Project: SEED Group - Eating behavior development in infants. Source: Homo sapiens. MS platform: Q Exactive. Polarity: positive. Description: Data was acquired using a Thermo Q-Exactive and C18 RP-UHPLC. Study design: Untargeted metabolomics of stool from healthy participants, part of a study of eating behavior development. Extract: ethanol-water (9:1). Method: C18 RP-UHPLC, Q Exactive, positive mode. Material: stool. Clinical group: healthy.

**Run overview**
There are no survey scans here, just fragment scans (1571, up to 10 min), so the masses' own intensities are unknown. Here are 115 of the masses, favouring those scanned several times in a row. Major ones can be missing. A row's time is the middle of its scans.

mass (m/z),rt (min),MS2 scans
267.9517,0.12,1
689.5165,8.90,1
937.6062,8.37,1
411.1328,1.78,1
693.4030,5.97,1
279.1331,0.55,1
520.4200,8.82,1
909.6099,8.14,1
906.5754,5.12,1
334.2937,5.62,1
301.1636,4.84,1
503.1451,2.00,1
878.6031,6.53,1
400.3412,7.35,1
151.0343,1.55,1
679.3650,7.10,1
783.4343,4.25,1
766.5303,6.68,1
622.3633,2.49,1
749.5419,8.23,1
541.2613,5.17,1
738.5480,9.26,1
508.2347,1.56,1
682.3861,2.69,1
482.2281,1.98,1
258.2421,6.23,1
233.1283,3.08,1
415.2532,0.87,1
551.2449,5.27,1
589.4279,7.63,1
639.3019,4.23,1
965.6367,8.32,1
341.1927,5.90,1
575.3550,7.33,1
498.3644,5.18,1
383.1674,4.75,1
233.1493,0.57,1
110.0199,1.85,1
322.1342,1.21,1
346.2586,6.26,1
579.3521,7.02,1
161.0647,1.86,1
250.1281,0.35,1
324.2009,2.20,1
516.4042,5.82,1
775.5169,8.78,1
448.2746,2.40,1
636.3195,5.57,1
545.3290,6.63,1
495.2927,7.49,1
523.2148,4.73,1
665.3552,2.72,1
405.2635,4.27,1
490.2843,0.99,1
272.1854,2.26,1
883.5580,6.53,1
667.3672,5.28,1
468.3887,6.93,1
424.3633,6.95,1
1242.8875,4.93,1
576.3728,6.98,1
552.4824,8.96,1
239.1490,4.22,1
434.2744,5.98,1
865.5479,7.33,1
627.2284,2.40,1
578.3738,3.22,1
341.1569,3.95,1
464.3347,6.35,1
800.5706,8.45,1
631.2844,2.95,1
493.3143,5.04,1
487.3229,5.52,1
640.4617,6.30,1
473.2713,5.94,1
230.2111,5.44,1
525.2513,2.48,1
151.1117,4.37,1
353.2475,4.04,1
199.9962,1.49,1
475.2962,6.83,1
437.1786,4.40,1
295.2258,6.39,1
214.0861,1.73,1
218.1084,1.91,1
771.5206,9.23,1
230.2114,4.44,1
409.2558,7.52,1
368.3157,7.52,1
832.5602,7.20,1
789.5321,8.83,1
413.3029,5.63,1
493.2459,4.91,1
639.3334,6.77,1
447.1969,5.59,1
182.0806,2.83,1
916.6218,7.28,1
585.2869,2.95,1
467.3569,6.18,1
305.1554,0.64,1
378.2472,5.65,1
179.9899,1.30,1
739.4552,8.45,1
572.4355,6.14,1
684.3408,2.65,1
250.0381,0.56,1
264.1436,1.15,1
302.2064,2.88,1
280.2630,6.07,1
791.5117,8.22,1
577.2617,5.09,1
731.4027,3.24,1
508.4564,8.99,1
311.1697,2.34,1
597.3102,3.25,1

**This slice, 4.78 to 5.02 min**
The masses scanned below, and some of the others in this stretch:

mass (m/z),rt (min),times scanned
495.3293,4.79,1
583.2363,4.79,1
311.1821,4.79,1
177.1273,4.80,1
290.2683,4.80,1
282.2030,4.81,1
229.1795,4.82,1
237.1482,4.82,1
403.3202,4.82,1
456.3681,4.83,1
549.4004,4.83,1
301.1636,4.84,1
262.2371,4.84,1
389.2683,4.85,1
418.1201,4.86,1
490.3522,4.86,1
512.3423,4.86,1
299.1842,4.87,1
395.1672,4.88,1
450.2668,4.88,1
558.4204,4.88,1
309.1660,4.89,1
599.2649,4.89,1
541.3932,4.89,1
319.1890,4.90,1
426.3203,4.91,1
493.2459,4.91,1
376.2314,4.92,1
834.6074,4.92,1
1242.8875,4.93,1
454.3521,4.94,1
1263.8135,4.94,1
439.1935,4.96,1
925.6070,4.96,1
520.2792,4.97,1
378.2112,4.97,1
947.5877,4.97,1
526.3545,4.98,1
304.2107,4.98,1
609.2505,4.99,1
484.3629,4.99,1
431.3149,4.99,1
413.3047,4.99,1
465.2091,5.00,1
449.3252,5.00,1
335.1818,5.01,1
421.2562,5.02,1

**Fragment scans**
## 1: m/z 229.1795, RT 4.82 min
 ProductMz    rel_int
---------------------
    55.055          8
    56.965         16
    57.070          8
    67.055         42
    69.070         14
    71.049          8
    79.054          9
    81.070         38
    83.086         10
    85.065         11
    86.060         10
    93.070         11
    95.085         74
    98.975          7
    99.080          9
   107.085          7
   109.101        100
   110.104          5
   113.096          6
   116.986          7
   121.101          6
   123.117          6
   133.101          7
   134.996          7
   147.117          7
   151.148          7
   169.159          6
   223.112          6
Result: Likely formula C13H24O3 ([M+H]+, ion C13H25O3+).
Annotated peaks: 55.055 C4H7+ (C9H18O3 lost); 57.070 C4H9+ (C9H16O3 lost); 67.055 C5H7+ (C8H18O3 lost); 69.070 C5H9+ (C8H16O3 lost); 71.049 C4H7O+ (C9H18O2 lost); 79.054 C6H7+; 81.070 C6H9+ (C7H16O3 lost); 83.086 C6H11+ (C7H14O3 lost); 85.065 C5H9O+ (C8H16O2 lost); 93.070 C7H9+; 95.085 C7H11+ (C6H14O3 lost); 99.080 C6H11O+ (C7H14O2 lost); 107.085 C8H11+; 109.101 C8H13+ (C5H12O3 lost); 113.096 C7H13O+ (C6H12O2 lost); 121.101 C9H13+; 123.117 C9H15+ (C4H10O3 lost); 147.117 C11H15+; 151.148 C11H19+ (C2H6O3 lost); 169.159 C11H21O+ (C2H4O2 lost)

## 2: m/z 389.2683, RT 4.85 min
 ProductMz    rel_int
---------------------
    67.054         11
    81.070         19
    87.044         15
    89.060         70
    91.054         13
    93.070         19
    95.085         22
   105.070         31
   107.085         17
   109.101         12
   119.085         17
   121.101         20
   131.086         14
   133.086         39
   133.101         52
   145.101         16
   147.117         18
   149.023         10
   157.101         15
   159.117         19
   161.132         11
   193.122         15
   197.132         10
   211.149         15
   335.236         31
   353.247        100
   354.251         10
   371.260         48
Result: Level 3: related to the [M+H-H2O]+ ion of cholic acid, CC(CCC(=O)O)C1CCC2C3C(O)CC4CC(O)CCC4(C)C3CC(O)C12C, with -H2 (-2.0157 Da). (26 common, 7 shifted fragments) That gives C24H37O4+. The link is tentative.
Annotated peaks: 67.054 C5H7+; 81.070 C6H9+; 91.054 C7H7+; 93.070 C7H9+; 95.085 C7H11+; 105.070 C8H9+; 107.085 C8H11+; 109.101 C8H13+; 119.085 C9H11+; 121.101 C9H13+; 131.086 C10H11+; 145.101 C11H13+; 147.117 C11H15+; 157.101 C12H13+; 159.117 C12H15+; 161.132 C12H17+; 193.122 C12H17O2+ (C12H20O2 lost); 197.132 C15H17+ (C9H20O4 lost); 335.236 C24H31O+ (3 H2O lost); 353.247 C24H33O2+ (2 H2O lost)

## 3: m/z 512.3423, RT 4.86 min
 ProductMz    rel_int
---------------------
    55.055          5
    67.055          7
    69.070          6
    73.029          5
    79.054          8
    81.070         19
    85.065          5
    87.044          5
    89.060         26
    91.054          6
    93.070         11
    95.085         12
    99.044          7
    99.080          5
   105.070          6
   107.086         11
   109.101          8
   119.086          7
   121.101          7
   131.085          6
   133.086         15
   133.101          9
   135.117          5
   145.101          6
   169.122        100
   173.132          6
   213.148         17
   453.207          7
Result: Likely formula C24H46O10 ([M+NH4]+, ion C24H50NO10+).
Annotated peaks: 55.055 C4H7+; 67.055 C5H7+; 69.070 C5H9+; 73.029 C3H5O2+; 79.054 C6H7+; 81.070 C6H9+; 85.065 C5H9O+; 87.044 C4H7O2+; 89.060 C4H9O2+; 91.054 C7H7+; 93.070 C7H9+; 95.085 C7H11+; 99.044 C5H7O2+; 99.080 C6H11O+; 105.070 C8H9+; 107.086 C8H11+; 109.101 C8H13+; 119.086 C9H11+; 121.101 C9H13+; 131.085 C10H11+; 135.117 C10H15+; 145.101 C11H13+; 169.122 C10H17O2+; 173.132 C13H17+; 213.148 C12H21O3+

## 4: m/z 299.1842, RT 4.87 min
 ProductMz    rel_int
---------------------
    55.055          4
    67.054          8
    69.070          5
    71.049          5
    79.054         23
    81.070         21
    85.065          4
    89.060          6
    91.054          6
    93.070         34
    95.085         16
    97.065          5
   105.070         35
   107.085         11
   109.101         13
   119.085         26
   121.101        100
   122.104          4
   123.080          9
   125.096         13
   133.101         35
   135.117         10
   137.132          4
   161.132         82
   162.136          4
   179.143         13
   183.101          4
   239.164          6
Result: Likely formula C16H26O5 ([M+H]+, ion C16H27O5+).
Annotated peaks: 67.054 C5H7+; 69.070 C5H9+; 71.049 C4H7O+; 79.054 C6H7+; 81.070 C6H9+; 85.065 C5H9O+; 89.060 C4H9O2+; 91.054 C7H7+; 93.070 C7H9+; 95.085 C7H11+; 97.065 C6H9O+; 105.070 C8H9+ (C8H18O5 lost); 107.085 C8H11+ (C8H16O5 lost); 109.101 C8H13+ (C8H14O5 lost); 119.085 C9H11+ (C7H16O5 lost); 121.101 C9H13+ (C7H14O5 lost); 123.080 C8H11O+ (C8H16O4 lost); 125.096 C8H13O+ (C8H14O4 lost); 135.117 C10H15+ (C6H12O5 lost); 161.132 C12H17+ (C4H10O5 lost); 179.143 C12H19O+ (C4H8O4 lost); 239.164 C14H23O3+ (C2H4O2 lost)

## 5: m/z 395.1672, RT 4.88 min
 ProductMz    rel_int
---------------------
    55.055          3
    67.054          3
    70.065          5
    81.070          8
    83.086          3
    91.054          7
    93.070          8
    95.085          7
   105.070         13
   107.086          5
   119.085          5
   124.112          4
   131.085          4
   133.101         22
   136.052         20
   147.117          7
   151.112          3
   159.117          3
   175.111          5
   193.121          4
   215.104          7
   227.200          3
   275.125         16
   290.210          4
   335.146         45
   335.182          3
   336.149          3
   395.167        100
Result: Neutral losses: C2H4O2 to 335.146, C6H12O6 to 215.104. Low-mass fragments fit 159.117 C12H15+, 151.112 C10H15O+, 147.117 C11H15+, 131.085 C10H11+, 124.112 C8H14N+, 119.085 C9H11+, 107.086 C8H11+, 105.070 C8H9+, 95.085 C7H11+, 93.070 C7H9+, 91.054 C7H7+, 83.086 C6H11+, 81.070 C6H9+, 70.065 C4H8N+, 67.054 C5H7+, 55.055 C4H7+. Often a marker: 91.054 (benzyl or tropylium); isomers are possible. Formula: undetermined. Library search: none.

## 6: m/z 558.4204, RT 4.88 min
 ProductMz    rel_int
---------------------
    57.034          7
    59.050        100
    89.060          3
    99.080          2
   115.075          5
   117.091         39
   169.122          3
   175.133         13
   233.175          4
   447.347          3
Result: C27H56O10, seen as [M+NH4]+; assigned to PPG (9), CC(O)COC(C)COC(C)COC(C)COC(C)COC(C)COC(C)COC(C)COC(C)CO. Class: Organooxygen compounds.
Annotated peaks: 57.034 C3H5O+; 59.050 C3H7O+; 115.075 C6H11O2+; 117.091 C6H13O2+; 175.133 C9H19O3+; 233.175 C12H25O4+
Chance of each structure for C27H56O10 [M+NH4]+: PPG (9), CC(O)COC(C)COC(C)COC(C)COC(C)COC(C)COC(C)COC(C)COC(C)CO: 0.97; not listed: 0.03

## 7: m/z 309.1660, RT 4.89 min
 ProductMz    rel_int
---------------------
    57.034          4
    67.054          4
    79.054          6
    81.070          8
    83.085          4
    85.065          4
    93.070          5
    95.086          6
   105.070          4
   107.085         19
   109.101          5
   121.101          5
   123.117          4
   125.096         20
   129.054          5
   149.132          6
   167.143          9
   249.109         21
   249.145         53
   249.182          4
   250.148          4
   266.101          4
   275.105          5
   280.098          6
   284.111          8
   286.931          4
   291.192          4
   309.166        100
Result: Tentative composition C15H26NaO5+. This scan alone may not settle the call.
Annotated peaks: 57.034 C3H5O+; 67.054 C5H7+; 79.054 C6H7+; 81.070 C6H9+; 83.085 C6H11+; 85.065 C5H9O+; 93.070 C7H9+; 95.086 C7H11+; 105.070 C8H9+; 107.085 C8H11+; 109.101 C8H13+; 121.101 C9H13+ (C6H13NaO5 lost); 123.117 C9H15+ (C6H11NaO5 lost); 125.096 C8H13O+ (C7H13NaO4 lost); 129.054 C6H9O3+ (C9H17NaO2 lost); 149.132 C11H17+ (C4H9NaO5 lost); 167.143 C11H19O+ (C4H7NaO4 lost); 249.109 C12H18NaO4+ (C3H8O lost); 249.145 C13H22NaO3+ (C2H4O2 lost); 309.166 C15H26NaO5+ (precursor)

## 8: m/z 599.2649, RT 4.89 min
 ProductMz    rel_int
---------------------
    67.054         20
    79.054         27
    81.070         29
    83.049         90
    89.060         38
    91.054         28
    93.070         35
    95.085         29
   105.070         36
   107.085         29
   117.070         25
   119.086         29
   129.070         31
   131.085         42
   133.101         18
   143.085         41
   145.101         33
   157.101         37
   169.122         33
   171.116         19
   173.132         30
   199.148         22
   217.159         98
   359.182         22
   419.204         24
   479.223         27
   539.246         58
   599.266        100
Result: Neutral losses: C2H4O2 to 539.246, C6H12O6 to 419.204. Low-mass fragments fit 173.132 C13H17+, 171.116 C13H15+, 157.101 C12H13+, 145.101 C11H13+, 143.085 C11H11+, 131.085 C10H11+, 129.070 C10H9+, 119.086 C9H11+, 117.070 C9H9+, 107.085 C8H11+, 105.070 C8H9+, 95.085 C7H11+, 93.070 C7H9+, 91.054 C7H7+, 89.060 C4H9O2+, 83.049 C5H7O+, 81.070 C6H9+, 79.054 C6H7+, 67.054 C5H7+. Often a marker: 91.054 (benzyl or tropylium), 89.060 (polyethylene glycol unit); isomers are possible. Tentative formulas, best first: C24H43N2O15+, score 0.44. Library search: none.

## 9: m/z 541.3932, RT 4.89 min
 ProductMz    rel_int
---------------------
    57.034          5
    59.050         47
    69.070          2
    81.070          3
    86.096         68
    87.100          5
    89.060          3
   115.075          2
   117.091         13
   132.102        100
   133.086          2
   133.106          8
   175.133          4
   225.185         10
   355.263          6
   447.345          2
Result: Low-mass fragments fit 132.102 C6H14NO2+, 117.091 C6H13O2+, 86.096 C5H12N+, 59.050 C3H7O+. Often a marker: 86.096 (leucine or isoleucine immonium); isomers are possible. Formula: undetermined. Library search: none.

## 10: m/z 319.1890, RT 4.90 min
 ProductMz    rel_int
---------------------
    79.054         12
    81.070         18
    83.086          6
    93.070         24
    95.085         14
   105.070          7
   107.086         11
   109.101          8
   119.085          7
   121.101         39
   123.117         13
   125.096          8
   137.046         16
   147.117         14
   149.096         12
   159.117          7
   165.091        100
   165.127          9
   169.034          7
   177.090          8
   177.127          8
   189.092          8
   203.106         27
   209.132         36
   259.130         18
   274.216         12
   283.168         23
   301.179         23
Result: The ion is C19H27O4+.
Annotated peaks: 79.054 C6H7+; 81.070 C6H9+; 83.086 C6H11+; 93.070 C7H9+; 95.085 C7H11+; 105.070 C8H9+; 107.086 C8H11+; 109.101 C8H13+; 119.085 C9H11+; 121.101 C9H13+ (C10H14O4 lost); 123.117 C9H15+ (C10H12O4 lost); 125.096 C8H13O+ (C11H14O3 lost); 147.117 C11H15+ (C8H12O4 lost); 149.096 C10H13O+ (C9H14O3 lost); 159.117 C12H15+ (C7H12O4 lost); 165.091 C10H13O2+ (C9H14O2 lost); 165.127 C11H17O+ (C8H10O3 lost); 177.090 C11H13O2+ (C8H14O2 lost); 177.127 C12H17O+ (C7H10O3 lost); 189.092 C12H13O2+ (C7H14O2 lost); 203.106 C13H15O2+ (C6H12O2 lost); 209.132 C16H17+; 283.168 C19H23O2+ (2 H2O lost); 301.179 C19H25O3+ (H2O lost)

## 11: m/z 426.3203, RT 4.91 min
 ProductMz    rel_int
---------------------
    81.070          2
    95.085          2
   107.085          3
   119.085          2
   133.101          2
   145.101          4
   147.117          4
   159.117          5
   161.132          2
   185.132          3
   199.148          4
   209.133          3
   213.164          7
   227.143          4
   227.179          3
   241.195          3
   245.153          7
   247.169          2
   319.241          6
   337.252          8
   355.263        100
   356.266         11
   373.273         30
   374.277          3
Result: Level 2: cholic acid | C24H40O5 | [M+NH4]+ | C1CC2(C)C(CC1O)CC(O)C1C2CC(O)C2(C)C(C(C)CCC(=O)O)CCC12.
Annotated peaks: 81.070 C6H9+; 95.085 C7H11+; 107.085 C8H11+; 119.085 C9H11+; 145.101 C11H13+; 147.117 C11H15+; 159.117 C12H15+; 161.132 C12H17+; 185.132 C14H17+; 199.148 C15H19+; 209.133 C16H17+; 213.164 C16H21+; 227.143 C16H19O+; 227.179 C17H23+; 337.252 C24H33O+; 355.263 C24H35O2+; 373.273 C24H37O3+ (2 H2O + NH3 lost)

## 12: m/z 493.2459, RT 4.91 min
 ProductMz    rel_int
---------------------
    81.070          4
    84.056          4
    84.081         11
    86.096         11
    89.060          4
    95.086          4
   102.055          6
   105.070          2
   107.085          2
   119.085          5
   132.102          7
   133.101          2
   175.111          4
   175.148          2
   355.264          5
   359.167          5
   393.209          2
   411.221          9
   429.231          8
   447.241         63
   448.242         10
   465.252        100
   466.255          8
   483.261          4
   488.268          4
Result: Neutral losses: CO to 465.252, CH2O2 to 447.241. Low-mass fragments fit 132.102 C6H14NO2+, 102.055 C4H8NO2+, 86.096 C5H12N+, 84.081 C5H10N+. Formula: undetermined. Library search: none.

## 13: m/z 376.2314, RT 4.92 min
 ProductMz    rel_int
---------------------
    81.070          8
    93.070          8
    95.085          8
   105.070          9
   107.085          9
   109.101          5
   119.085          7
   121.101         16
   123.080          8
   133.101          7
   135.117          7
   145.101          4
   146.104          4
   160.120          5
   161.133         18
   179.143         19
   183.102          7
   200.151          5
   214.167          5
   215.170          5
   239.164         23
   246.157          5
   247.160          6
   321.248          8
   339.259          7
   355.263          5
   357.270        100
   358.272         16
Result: The ion is C18H34NO7+. This scan alone may not settle the call. Much of the strong signal is not assigned to this ion.

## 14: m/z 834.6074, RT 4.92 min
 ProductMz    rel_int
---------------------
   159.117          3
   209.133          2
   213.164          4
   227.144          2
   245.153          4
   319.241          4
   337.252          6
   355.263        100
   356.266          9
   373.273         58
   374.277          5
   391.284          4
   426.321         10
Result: Elutes with scan 11, and the two masses fit one molecule, C24H40O5, as [M+NH4]+ there and [2M+NH4]+ here. That would make the ion C48H84NO10+.
Annotated peaks: 245.153 C16H21O2+; 319.241 C24H31+; 337.252 C24H33O+; 355.263 C24H35O2+; 373.273 C24H37O3+; 426.321 C24H44NO5+

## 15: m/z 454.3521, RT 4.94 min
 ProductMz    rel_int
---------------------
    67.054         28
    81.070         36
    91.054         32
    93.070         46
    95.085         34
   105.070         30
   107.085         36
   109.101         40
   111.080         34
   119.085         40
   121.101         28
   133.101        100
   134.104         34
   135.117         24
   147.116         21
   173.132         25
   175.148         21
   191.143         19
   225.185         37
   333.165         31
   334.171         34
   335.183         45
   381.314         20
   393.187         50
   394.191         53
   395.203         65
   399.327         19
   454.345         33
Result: Tentative composition C26H48NO5+.
Annotated peaks: 67.054 C5H7+; 81.070 C6H9+; 91.054 C7H7+; 93.070 C7H9+; 95.085 C7H11+; 105.070 C8H9+; 107.085 C8H11+; 109.101 C8H13+; 111.080 C7H11O+; 119.085 C9H11+; 121.101 C9H13+; 135.117 C10H15+; 147.116 C11H15+; 173.132 C13H17+; 175.148 C13H19+; 191.143 C13H19O+; 225.185 C14H25O2+

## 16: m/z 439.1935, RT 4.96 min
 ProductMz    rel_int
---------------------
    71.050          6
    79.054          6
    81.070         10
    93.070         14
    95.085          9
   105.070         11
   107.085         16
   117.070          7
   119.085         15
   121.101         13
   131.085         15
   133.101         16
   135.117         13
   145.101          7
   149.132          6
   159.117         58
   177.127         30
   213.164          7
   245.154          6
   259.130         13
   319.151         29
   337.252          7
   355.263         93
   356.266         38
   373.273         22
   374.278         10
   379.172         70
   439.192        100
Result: Likely formula C20H32O9 ([M+Na]+, ion C20H32NaO9+).
Annotated peaks: 71.050 C4H7O+; 79.054 C6H7+; 81.070 C6H9+; 93.070 C7H9+; 95.085 C7H11+; 105.070 C8H9+; 107.085 C8H11+; 117.070 C9H9+; 119.085 C9H11+; 121.101 C9H13+; 131.085 C10H11+; 135.117 C10H15+; 145.101 C11H13+; 149.132 C11H17+; 159.117 C12H15+; 177.127 C12H17O+; 213.164 C16H21+; 245.154 C16H21O2+; 259.130 C14H20NaO3+ (C6H12O6 lost); 319.151 C16H24NaO5+ (C4H8O4 lost); 379.172 C18H28NaO7+ (C2H4O2 lost); 439.192 C20H32NaO9+ (precursor)

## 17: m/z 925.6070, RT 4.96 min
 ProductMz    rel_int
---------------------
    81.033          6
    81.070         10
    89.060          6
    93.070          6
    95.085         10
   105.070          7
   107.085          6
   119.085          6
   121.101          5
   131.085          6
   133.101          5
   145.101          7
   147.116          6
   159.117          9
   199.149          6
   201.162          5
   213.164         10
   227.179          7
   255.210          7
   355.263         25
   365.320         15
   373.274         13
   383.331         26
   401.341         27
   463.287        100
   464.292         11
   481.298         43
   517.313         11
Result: Low-mass fragments fit 159.117 C12H15+, 147.116 C11H15+, 145.101 C11H13+, 131.085 C10H11+, 121.101 C9H13+, 119.085 C9H11+, 107.085 C8H11+, 105.070 C8H9+, 95.085 C7H11+, 93.070 C7H9+, 89.060 C4H9O2+, 81.070 C6H9+, 81.033 C5H5O+. Formula: undetermined. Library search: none.

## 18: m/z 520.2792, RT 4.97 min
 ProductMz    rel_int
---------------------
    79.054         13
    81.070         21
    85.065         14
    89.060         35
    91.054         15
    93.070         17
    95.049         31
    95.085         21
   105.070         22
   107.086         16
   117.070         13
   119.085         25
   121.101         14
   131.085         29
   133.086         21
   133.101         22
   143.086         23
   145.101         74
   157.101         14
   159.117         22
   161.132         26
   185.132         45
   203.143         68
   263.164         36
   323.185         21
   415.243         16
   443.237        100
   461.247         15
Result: Low-mass fragments fit 161.132 C12H17+, 159.117 C12H15+, 157.101 C12H13+, 145.101 C11H13+, 143.086 C11H11+, 131.085 C10H11+, 121.101 C9H13+, 119.085 C9H11+, 117.070 C9H9+, 107.086 C8H11+, 105.070 C8H9+, 95.085 C7H11+, 95.049 C6H7O+, 93.070 C7H9+, 91.054 C7H7+, 89.060 C4H9O2+, 85.065 C5H9O+, 81.070 C6H9+, 79.054 C6H7+. Often a marker: 91.054 (benzyl or tropylium), 89.060 (polyethylene glycol unit); isomers are possible. Formula: undetermined. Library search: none.

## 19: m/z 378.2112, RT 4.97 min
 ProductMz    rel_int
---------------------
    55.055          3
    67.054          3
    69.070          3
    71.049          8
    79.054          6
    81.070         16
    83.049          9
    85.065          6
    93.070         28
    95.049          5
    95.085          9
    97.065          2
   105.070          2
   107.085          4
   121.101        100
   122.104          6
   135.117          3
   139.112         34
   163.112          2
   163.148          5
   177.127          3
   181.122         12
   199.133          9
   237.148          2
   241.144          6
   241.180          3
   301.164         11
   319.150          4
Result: Likely formula C17H28O8 ([M+NH4]+, ion C17H32NO8+).
Annotated peaks: 71.049 C4H7O+; 79.054 C6H7+; 81.070 C6H9+; 83.049 C5H7O+; 85.065 C5H9O+; 93.070 C7H9+; 95.049 C6H7O+; 95.085 C7H11+; 121.101 C9H13+; 139.112 C9H15O+; 163.148 C12H19+; 181.122 C11H17O2+ (C6H15NO6 lost); 199.133 C11H19O3+ (C6H13NO5 lost); 241.144 C13H21O4+ (C4H11NO4 lost); 301.164 C15H25O6+ (C2H7NO2 lost)
Chance of each structure for C17H28O8 [M+NH4]+: 4,6,8-triacetyloxynonan-2-yl acetate, CC(=O)OC(C)CC(CC(CC(C)OC(C)=O)OC(C)=O)OC(C)=O: 0.10; [(2R,3R,4R,5S)-3,4,5-triacetyloxynonan-2-yl] acetate, CCCCC(OC(C)=O)C(OC(C)=O)C(OC(C)=O)C(C)OC(C)=O: 0.09; [5-acetyloxy-3,3-bis(2-acetyloxyethyl)pentyl] acetate, CC(=O)OCCC(CCOC(C)=O)(CCOC(C)=O)CCOC(C)=O: 0.03; not listed: 0.78

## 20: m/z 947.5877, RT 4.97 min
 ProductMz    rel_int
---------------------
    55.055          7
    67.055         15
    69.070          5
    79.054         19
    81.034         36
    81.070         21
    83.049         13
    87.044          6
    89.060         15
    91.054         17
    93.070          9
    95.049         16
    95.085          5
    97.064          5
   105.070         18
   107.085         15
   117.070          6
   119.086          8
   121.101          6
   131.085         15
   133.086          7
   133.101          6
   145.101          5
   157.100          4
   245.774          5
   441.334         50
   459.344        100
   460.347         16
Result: Tentative composition C54H84NaO12+. This ion alone may not settle the call.
Annotated peaks: 55.055 C4H7+; 67.055 C5H7+; 69.070 C5H9+; 79.054 C6H7+; 81.034 C5H5O+; 81.070 C6H9+; 83.049 C5H7O+; 87.044 C4H7O2+; 91.054 C7H7+; 93.070 C7H9+; 95.049 C6H7O+; 95.085 C7H11+; 97.064 C6H9O+; 105.070 C8H9+; 107.085 C8H11+; 117.070 C9H9+; 119.086 C9H11+; 121.101 C9H13+; 131.085 C10H11+; 145.101 C11H13+; 157.100 C12H13+; 459.344 C27H48NaO4+

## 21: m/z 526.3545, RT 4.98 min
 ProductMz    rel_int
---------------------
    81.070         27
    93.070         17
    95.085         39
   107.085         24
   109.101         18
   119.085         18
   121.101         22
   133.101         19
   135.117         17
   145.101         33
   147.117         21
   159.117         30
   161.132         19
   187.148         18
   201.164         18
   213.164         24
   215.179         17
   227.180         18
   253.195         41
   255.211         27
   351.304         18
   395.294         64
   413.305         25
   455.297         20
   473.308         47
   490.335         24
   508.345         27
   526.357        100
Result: Tentative composition C29H52NO5S+.
Annotated peaks: 81.070 C6H9+; 93.070 C7H9+; 95.085 C7H11+; 107.085 C8H11+; 109.101 C8H13+; 119.085 C9H11+; 121.101 C9H13+; 135.117 C10H15+; 145.101 C11H13+; 147.117 C11H15+; 159.117 C12H15+; 161.132 C12H17+; 187.148 C14H19+; 201.164 C15H21+; 213.164 C16H21+; 215.179 C16H23+; 227.180 C17H23+; 253.195 C19H25+; 255.211 C19H27+; 351.304 C26H39+; 395.294 C27H39O2+; 413.305 C27H41O3+; 455.297 C29H43O2S+; 473.308 C29H45O3S+ (2 H2O + NH3 lost); 490.335 C29H48NO3S+ (2 H2O lost); 508.345 C29H50NO4S+ (H2O lost); 526.357 C29H52NO5S+ (precursor)

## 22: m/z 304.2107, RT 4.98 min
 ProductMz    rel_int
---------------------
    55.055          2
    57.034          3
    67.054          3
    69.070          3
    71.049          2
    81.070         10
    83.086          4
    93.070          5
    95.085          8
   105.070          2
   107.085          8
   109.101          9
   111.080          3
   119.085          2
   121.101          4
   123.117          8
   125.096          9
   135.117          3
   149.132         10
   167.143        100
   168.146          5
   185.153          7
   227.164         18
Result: Likely formula C15H26O5 ([M+NH4]+, ion C15H30NO5+).
Annotated peaks: 81.070 C6H9+; 93.070 C7H9+; 95.085 C7H11+; 107.085 C8H11+; 109.101 C8H13+ (C7H17NO5 lost); 121.101 C9H13+; 123.117 C9H15+ (C6H15NO5 lost); 125.096 C8H13O+ (C7H17NO4 lost); 149.132 C11H17+; 167.143 C11H19O+ (C4H11NO4 lost); 185.153 C11H21O2+ (C4H9NO3 lost); 227.164 C13H23O3+ (C2H7NO2 lost)

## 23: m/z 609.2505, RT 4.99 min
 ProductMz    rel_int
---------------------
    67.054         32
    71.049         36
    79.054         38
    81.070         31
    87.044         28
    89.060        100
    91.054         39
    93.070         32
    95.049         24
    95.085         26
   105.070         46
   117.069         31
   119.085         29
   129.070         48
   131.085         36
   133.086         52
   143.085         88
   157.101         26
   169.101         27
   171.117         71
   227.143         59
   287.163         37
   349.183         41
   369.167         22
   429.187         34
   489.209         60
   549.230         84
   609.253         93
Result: Likely formula C28H42O13 ([M+Na]+, ion C28H42NaO13+).
Annotated peaks: 67.054 C5H7+; 71.049 C4H7O+; 79.054 C6H7+; 81.070 C6H9+; 87.044 C4H7O2+; 89.060 C4H9O2+; 91.054 C7H7+; 93.070 C7H9+; 95.049 C6H7O+; 95.085 C7H11+; 105.070 C8H9+; 117.069 C9H9+; 119.085 C9H11+; 129.070 C10H9+; 131.085 C10H11+; 143.085 C11H11+; 157.101 C12H13+; 169.101 C13H13+; 171.117 C13H15+; 227.143 C16H19O+; 287.163 C18H23O3+; 349.183 C14H30NaO8+; 369.167 C20H26NaO5+; 429.187 C22H30NaO7+ (C6H12O6 lost); 549.230 C26H38NaO11+ (C2H4O2 lost); 609.253 C28H42NaO13+ (precursor)

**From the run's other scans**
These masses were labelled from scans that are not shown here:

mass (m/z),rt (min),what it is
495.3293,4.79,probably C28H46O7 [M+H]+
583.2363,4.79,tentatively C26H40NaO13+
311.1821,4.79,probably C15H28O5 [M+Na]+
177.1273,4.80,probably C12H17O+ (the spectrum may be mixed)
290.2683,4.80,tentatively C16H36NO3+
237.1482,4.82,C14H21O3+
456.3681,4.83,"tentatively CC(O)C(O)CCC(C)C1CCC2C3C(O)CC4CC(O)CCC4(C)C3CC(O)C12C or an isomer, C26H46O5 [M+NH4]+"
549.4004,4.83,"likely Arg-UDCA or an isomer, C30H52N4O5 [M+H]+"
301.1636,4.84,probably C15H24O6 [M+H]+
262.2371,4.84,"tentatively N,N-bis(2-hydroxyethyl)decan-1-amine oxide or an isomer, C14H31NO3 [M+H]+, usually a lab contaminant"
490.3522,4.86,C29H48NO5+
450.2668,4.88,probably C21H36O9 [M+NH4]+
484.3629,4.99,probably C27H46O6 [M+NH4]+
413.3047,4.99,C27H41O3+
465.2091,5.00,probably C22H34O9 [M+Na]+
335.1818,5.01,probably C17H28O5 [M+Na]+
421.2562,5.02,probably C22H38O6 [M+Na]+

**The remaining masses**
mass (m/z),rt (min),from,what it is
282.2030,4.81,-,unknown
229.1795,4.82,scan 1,probably C13H24O3 [M+H]+
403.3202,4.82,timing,probably [M+H-2H2O]+ of the molecule that gives 456.3681 (C26H46O5)
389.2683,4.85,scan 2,C24H37O4+
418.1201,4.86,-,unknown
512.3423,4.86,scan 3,probably C24H46O10 [M+NH4]+
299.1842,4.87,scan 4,probably C16H26O5 [M+H]+
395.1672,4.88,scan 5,unknown
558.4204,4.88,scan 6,"PPG (9), C27H56O10 [M+NH4]+, usually a lab contaminant"
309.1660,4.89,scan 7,tentatively C15H26NaO5+
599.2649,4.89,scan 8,unknown
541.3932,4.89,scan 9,unknown
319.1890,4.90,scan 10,C19H27O4+
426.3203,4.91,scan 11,"putatively cholic acid, C24H40O5 [M+NH4]+"
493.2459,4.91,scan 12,unknown
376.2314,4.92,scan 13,probably C18H34NO7+ (the spectrum may be mixed)
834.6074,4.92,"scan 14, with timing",probably [2M+NH4]+ of the molecule that gives 426.3203 (putatively cholic acid)
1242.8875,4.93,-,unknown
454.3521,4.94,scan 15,tentatively C26H48NO5+
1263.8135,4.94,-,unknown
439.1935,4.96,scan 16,probably C20H32O9 [M+Na]+
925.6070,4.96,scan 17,unknown
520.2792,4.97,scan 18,unknown
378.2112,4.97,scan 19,probably C17H28O8 [M+NH4]+
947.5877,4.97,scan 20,tentatively C54H84NaO12+
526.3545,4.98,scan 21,tentatively C29H52NO5S+
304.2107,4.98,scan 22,probably C15H26O5 [M+NH4]+
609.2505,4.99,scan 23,probably C28H42O13 [M+Na]+
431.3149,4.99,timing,probably [M+H-2H2O]+ of the molecule that gives 484.3629 (C27H46O6)
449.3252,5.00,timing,probably [M+H-H2O]+ of the molecule that gives 484.3629 (C27H46O6)

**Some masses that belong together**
- At 4.83 min, 2 masses probably come from one molecule, tentatively CC(O)C(O)CCC(C)C1CCC2C3C(O)CC4CC(O)CCC4(C)C3CC(O)C12C or an isomer (C26H46O5): 456.3681 [M+NH4]+ and 403.3202 [M+H-2H2O]+.
- At 4.91 min, 2 masses probably come from one molecule, putatively cholic acid (C24H40O5): 426.3203 [M+NH4]+ and 834.6074 [2M+NH4]+.
- At 4.99 min, 3 masses probably come from one molecule, C27H46O6: 484.3629 [M+NH4]+, 449.3252 [M+H-H2O]+ and 431.3149 [M+H-2H2O]+.